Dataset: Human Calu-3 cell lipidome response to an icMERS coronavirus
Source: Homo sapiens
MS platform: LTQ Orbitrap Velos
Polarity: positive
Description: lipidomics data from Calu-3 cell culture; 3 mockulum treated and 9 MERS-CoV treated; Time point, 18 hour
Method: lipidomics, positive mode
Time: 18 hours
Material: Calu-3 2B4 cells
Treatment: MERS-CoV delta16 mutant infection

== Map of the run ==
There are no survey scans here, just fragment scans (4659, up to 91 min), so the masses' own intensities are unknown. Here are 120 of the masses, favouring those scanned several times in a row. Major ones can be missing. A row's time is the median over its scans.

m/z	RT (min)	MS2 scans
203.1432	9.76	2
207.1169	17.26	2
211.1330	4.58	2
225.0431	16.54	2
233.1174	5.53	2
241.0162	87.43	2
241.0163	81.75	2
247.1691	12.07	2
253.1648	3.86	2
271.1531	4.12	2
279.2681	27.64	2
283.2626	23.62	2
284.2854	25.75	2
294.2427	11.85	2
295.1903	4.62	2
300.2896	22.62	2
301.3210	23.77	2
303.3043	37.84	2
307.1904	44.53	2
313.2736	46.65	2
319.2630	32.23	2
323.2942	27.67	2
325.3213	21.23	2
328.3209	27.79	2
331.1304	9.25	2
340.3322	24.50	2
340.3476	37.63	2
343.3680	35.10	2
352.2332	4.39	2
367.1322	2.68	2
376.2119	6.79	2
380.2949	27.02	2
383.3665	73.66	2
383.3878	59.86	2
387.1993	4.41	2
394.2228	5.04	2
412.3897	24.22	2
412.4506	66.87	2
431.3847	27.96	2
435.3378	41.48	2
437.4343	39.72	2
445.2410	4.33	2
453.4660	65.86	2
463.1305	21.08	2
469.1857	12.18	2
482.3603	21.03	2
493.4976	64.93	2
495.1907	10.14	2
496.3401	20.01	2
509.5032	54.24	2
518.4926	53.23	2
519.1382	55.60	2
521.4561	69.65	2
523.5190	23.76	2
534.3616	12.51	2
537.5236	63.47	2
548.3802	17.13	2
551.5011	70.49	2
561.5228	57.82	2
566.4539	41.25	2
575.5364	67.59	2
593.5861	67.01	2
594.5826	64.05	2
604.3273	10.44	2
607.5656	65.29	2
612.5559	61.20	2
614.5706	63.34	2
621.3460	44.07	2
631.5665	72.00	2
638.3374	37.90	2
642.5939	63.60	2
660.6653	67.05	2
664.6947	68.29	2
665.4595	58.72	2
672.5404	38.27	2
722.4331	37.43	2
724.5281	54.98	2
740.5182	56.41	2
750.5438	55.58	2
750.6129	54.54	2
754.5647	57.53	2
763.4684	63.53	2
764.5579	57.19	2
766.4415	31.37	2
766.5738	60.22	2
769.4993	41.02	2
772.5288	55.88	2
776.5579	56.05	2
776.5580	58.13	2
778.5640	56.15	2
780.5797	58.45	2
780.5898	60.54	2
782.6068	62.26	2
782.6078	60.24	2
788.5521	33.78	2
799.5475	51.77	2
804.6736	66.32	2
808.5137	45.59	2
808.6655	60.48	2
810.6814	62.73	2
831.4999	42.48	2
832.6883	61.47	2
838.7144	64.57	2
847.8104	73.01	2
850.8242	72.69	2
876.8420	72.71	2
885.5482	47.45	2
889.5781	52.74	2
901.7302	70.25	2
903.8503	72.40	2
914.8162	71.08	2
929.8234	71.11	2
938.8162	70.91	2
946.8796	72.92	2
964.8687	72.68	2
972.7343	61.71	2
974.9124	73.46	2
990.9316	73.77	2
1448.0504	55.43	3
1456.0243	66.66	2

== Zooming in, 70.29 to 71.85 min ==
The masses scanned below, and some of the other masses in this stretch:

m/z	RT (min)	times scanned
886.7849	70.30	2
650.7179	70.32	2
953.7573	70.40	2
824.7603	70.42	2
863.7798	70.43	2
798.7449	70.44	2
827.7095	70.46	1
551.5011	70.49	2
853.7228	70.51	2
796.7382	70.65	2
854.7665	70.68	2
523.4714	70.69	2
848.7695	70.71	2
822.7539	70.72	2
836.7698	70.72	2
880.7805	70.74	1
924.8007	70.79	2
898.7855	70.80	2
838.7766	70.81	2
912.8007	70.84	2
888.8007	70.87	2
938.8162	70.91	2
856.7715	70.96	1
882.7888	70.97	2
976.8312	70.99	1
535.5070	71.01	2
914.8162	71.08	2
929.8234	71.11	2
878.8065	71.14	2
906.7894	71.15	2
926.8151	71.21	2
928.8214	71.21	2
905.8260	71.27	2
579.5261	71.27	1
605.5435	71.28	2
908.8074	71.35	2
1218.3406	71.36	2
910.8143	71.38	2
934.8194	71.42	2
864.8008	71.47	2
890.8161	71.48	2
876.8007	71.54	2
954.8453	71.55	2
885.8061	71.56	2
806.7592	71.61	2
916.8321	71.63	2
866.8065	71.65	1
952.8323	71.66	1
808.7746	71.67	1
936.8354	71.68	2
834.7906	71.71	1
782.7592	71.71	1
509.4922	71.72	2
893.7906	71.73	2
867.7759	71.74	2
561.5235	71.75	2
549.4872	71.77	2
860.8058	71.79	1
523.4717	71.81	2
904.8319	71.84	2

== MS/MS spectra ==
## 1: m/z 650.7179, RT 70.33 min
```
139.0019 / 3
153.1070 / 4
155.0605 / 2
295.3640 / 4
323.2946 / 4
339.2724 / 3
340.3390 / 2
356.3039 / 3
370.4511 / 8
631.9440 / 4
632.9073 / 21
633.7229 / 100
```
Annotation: Reads as inorganic or metal-containing ion. A better scan would help confirm this. Confidence 0.78.

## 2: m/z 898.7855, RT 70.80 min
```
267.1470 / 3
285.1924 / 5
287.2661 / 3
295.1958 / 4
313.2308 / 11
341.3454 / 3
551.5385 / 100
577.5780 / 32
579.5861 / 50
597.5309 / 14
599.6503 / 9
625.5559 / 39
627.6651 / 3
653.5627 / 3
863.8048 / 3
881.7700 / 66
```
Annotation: Fragments: 625.5559 C42H73O3+, 579.5861 C42H75+, 551.5385 C36H71O3+. The ion is C57H104NO6+. Confidence 0.92.

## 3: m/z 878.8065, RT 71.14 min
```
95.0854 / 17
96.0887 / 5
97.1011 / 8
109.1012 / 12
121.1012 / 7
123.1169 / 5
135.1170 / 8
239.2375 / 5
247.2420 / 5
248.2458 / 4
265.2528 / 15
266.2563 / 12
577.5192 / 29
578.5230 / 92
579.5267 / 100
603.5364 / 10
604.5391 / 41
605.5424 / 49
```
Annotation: By mass alone: 135.1170 C10H15+, 121.1012 C9H13+, 109.1012 C8H13+, 97.1011 C7H13+, 95.0854 C7H11+.

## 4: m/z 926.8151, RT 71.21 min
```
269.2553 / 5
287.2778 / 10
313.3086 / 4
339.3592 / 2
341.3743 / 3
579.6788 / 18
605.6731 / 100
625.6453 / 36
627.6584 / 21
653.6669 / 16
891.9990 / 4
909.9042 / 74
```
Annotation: The ion is C59H108NO6+. A better scan would help confirm this.

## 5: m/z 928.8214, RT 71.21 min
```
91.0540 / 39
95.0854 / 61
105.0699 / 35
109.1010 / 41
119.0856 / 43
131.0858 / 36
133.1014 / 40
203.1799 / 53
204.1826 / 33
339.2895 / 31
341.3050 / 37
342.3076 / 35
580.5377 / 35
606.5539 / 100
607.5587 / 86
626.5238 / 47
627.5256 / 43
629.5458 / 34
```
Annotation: The ion is C59H108NO6+. What was isolated is the M+2 isotope of that ion. Confidence 0.95.

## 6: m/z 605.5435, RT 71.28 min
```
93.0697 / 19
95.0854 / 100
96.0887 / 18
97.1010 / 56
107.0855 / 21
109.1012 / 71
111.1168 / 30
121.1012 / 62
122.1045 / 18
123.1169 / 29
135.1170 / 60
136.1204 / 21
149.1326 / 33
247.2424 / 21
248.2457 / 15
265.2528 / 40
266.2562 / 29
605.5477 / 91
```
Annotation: By mass alone: 135.1170 C10H15+, 121.1012 C9H13+, 109.1012 C8H13+, 97.1010 C7H13+, 95.0854 C7H11+.

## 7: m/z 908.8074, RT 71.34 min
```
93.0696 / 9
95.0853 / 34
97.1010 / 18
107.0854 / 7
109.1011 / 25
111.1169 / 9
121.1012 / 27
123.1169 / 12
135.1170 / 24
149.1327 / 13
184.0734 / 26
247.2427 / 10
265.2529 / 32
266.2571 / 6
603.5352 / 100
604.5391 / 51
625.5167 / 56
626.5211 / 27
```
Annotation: Tentative composition C59H106NO5+. This ion alone may not settle the call. Confidence 0.76.

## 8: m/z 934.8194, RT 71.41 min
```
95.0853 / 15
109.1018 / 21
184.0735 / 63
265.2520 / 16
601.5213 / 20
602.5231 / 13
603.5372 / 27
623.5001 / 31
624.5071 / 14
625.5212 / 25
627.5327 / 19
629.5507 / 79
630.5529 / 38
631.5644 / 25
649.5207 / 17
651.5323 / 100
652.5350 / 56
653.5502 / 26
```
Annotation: By mass alone: 109.1018 C8H13+, 95.0853 C7H11+.

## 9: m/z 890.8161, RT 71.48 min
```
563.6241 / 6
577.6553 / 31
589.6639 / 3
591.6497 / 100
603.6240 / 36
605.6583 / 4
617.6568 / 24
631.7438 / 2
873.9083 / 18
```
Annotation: Tentative composition C56H108NO6+. A better scan would help confirm this.

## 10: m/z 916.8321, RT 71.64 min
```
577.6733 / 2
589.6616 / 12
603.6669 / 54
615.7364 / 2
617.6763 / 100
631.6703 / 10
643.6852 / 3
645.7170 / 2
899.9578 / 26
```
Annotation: Tentative composition C58H110NO6+.

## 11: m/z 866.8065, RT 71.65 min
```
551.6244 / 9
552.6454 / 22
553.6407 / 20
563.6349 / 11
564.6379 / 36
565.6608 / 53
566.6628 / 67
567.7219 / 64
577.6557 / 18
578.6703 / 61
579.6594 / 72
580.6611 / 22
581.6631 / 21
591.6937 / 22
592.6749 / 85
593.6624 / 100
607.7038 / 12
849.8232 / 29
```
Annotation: Tentative composition C54H106NO6+. What was isolated is the M+2 isotope of that ion.

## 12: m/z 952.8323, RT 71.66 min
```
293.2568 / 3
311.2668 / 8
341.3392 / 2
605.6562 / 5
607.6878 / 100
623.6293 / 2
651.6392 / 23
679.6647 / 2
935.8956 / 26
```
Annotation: Tentative composition C61H110NO6+.

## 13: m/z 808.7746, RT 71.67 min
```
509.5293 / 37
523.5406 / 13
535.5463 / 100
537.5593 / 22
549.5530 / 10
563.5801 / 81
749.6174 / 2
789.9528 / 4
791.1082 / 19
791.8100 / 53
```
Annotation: Peaks explained: 537.5593 C36H73O2+, 535.5463 C36H71O2+, 509.5293 C34H69O2+. Tentative composition C51H102NO5+.

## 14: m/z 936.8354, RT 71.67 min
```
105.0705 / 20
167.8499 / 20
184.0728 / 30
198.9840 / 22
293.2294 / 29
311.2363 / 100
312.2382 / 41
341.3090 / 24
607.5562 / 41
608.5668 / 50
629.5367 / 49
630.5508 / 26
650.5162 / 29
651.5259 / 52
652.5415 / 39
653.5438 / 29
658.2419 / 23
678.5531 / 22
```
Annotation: Assigned ions: 311.2363 C22H31O+, 105.0705 C8H9+. Tentative composition C61H110NO5+.

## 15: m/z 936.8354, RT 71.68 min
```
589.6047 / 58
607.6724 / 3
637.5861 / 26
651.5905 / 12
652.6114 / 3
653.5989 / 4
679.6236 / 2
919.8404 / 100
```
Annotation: Tentative composition C61H110NO5+. A better scan would help confirm this.

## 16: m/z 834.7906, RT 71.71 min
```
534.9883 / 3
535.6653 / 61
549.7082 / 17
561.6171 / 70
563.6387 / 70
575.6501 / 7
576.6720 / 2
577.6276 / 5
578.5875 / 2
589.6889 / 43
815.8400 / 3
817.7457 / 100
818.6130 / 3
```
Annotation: Assigned product ions: 577.6276 C40H81O+, 575.6501 C41H83+. Tentative composition C53H104NO5+.

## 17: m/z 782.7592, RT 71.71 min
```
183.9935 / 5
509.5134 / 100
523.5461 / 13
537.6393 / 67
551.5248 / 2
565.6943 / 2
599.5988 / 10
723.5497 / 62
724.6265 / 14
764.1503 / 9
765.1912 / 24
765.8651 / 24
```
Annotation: Peaks explained: 599.5988 C38H79O4+, 523.5461 C35H71O2+. Tentative composition C49H100NO5+.

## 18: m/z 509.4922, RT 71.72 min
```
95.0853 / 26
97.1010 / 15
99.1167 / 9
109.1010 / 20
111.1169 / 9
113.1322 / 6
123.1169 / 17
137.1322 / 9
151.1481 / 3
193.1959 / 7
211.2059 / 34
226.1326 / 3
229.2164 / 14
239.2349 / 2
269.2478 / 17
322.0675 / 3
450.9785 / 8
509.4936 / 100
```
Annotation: Tentative composition C33H65O3+. A better scan would help confirm this. Confidence 0.78.

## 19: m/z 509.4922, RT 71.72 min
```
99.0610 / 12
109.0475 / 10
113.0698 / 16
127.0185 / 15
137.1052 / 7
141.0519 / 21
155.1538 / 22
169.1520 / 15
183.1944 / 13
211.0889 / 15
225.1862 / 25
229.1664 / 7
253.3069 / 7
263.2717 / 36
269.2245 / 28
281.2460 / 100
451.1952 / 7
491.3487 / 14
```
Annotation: Tentative composition C33H65O3+. A better scan would help confirm this.

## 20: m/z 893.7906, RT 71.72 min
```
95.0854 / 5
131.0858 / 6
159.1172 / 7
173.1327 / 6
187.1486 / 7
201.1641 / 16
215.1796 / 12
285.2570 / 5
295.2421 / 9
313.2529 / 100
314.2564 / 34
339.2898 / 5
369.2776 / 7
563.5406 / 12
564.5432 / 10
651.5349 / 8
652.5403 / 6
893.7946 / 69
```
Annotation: By mass alone: 173.1327 C13H17+, 159.1172 C12H15+, 131.0858 C10H11+, 95.0854 C7H11+.

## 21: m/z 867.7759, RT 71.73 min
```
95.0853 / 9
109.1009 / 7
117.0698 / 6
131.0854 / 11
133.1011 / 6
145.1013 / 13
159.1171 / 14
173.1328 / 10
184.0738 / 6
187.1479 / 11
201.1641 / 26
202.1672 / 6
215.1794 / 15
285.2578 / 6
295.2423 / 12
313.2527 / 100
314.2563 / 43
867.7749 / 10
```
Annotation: Tentative composition C57H103O5+.

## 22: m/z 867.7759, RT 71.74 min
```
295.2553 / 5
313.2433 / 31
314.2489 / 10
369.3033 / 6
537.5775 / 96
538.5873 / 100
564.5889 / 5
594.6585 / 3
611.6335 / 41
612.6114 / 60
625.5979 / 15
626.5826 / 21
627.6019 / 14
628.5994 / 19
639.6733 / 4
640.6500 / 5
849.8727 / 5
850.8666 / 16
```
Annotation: Tentative composition C57H103O5+. A better scan would help confirm this.

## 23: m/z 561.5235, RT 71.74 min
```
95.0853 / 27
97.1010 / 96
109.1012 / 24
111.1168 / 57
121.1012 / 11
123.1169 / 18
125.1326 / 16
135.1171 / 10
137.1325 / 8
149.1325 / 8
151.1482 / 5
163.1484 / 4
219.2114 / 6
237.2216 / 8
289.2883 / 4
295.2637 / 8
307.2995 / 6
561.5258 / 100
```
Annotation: Candidate ion formulas, none certain: C37H69O3+ 0.89. Assuming C37H69O3+: assigned product ions: 111.1168 C8H15+, 109.1012 C8H13+, 97.1010 C7H13+, 95.0853 C7H11+.

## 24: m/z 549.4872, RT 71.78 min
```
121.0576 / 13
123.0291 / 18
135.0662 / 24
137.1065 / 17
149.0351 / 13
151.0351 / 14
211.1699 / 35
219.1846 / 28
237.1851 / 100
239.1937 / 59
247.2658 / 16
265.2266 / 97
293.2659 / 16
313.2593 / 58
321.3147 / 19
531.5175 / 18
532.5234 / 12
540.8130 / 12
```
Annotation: Assigned product ions: 237.1851 C15H25O2+, 211.1699 C13H23O2+. Tentative composition C35H65O4+.

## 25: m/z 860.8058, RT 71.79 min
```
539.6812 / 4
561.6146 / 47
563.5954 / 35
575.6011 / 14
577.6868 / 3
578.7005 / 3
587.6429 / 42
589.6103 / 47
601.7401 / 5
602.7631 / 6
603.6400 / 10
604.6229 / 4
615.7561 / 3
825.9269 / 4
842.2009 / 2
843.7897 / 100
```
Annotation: Tentative composition C55H106NO5+. A better scan would help confirm this.

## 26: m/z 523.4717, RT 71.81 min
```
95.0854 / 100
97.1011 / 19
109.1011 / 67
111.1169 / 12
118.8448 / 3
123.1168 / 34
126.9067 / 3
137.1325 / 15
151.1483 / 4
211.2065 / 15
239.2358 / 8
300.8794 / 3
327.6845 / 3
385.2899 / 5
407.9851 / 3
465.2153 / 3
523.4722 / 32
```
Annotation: Assigned ions: 109.1011 C8H13+, 95.0854 C7H11+. Tentative composition C33H63O4+.

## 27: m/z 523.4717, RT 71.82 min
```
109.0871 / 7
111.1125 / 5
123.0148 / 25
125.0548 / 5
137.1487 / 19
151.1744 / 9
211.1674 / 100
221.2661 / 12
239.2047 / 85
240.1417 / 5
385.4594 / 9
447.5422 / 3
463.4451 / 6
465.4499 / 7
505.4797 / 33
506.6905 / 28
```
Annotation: The ion is C33H63O4+. A better scan would help confirm this.

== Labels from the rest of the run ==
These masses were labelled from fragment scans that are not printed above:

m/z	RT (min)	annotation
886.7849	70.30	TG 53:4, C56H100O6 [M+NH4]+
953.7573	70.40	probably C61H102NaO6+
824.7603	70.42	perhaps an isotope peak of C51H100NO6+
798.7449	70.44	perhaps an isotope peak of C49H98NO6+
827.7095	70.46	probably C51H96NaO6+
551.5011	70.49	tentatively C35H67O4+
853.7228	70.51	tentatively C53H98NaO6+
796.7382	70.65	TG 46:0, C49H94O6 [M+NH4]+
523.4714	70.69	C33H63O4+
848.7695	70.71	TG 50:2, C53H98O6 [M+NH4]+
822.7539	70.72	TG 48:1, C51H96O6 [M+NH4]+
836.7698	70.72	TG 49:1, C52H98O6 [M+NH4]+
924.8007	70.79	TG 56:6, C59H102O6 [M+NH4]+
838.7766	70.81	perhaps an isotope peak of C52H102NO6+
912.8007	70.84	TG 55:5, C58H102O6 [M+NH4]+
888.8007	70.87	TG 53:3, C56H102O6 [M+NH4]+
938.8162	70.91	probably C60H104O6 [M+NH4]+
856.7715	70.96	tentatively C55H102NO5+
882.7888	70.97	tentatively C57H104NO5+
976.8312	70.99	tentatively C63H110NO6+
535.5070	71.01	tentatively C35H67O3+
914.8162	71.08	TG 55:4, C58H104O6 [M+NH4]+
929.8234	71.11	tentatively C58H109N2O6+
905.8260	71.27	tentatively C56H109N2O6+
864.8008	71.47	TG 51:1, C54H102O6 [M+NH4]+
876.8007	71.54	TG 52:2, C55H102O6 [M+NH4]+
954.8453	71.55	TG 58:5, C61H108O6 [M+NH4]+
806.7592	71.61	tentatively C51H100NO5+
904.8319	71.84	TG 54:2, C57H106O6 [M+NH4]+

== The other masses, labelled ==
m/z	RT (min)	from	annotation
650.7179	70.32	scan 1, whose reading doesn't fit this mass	unknown
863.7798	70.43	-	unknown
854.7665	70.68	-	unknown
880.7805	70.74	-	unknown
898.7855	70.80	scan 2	C57H104NO6+
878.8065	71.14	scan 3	unknown
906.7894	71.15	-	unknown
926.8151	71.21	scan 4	probably C59H108NO6+
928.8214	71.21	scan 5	perhaps an isotope peak of C59H108NO6+
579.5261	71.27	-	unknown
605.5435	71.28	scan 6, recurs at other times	unknown (perhaps background, or a peak's tail)
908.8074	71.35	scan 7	tentatively C59H106NO5+
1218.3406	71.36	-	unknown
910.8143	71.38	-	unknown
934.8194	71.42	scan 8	unknown
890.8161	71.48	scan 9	tentatively C56H108NO6+
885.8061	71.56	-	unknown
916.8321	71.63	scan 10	tentatively C58H110NO6+
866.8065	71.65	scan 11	perhaps an isotope peak of C54H106NO6+
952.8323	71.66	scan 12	tentatively C61H110NO6+
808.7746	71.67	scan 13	tentatively C51H102NO5+
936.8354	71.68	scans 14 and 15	tentatively C61H110NO5+
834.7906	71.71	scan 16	tentatively C53H104NO5+
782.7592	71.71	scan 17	tentatively C49H100NO5+
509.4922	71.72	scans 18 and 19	tentatively C33H65O3+
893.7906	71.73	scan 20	unknown
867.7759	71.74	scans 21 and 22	tentatively C57H103O5+
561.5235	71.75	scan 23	unknown
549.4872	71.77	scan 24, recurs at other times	tentatively C35H65O4+ (perhaps background, or a peak's tail)
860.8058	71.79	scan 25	tentatively C55H106NO5+
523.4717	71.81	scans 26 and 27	tentatively C33H63O4+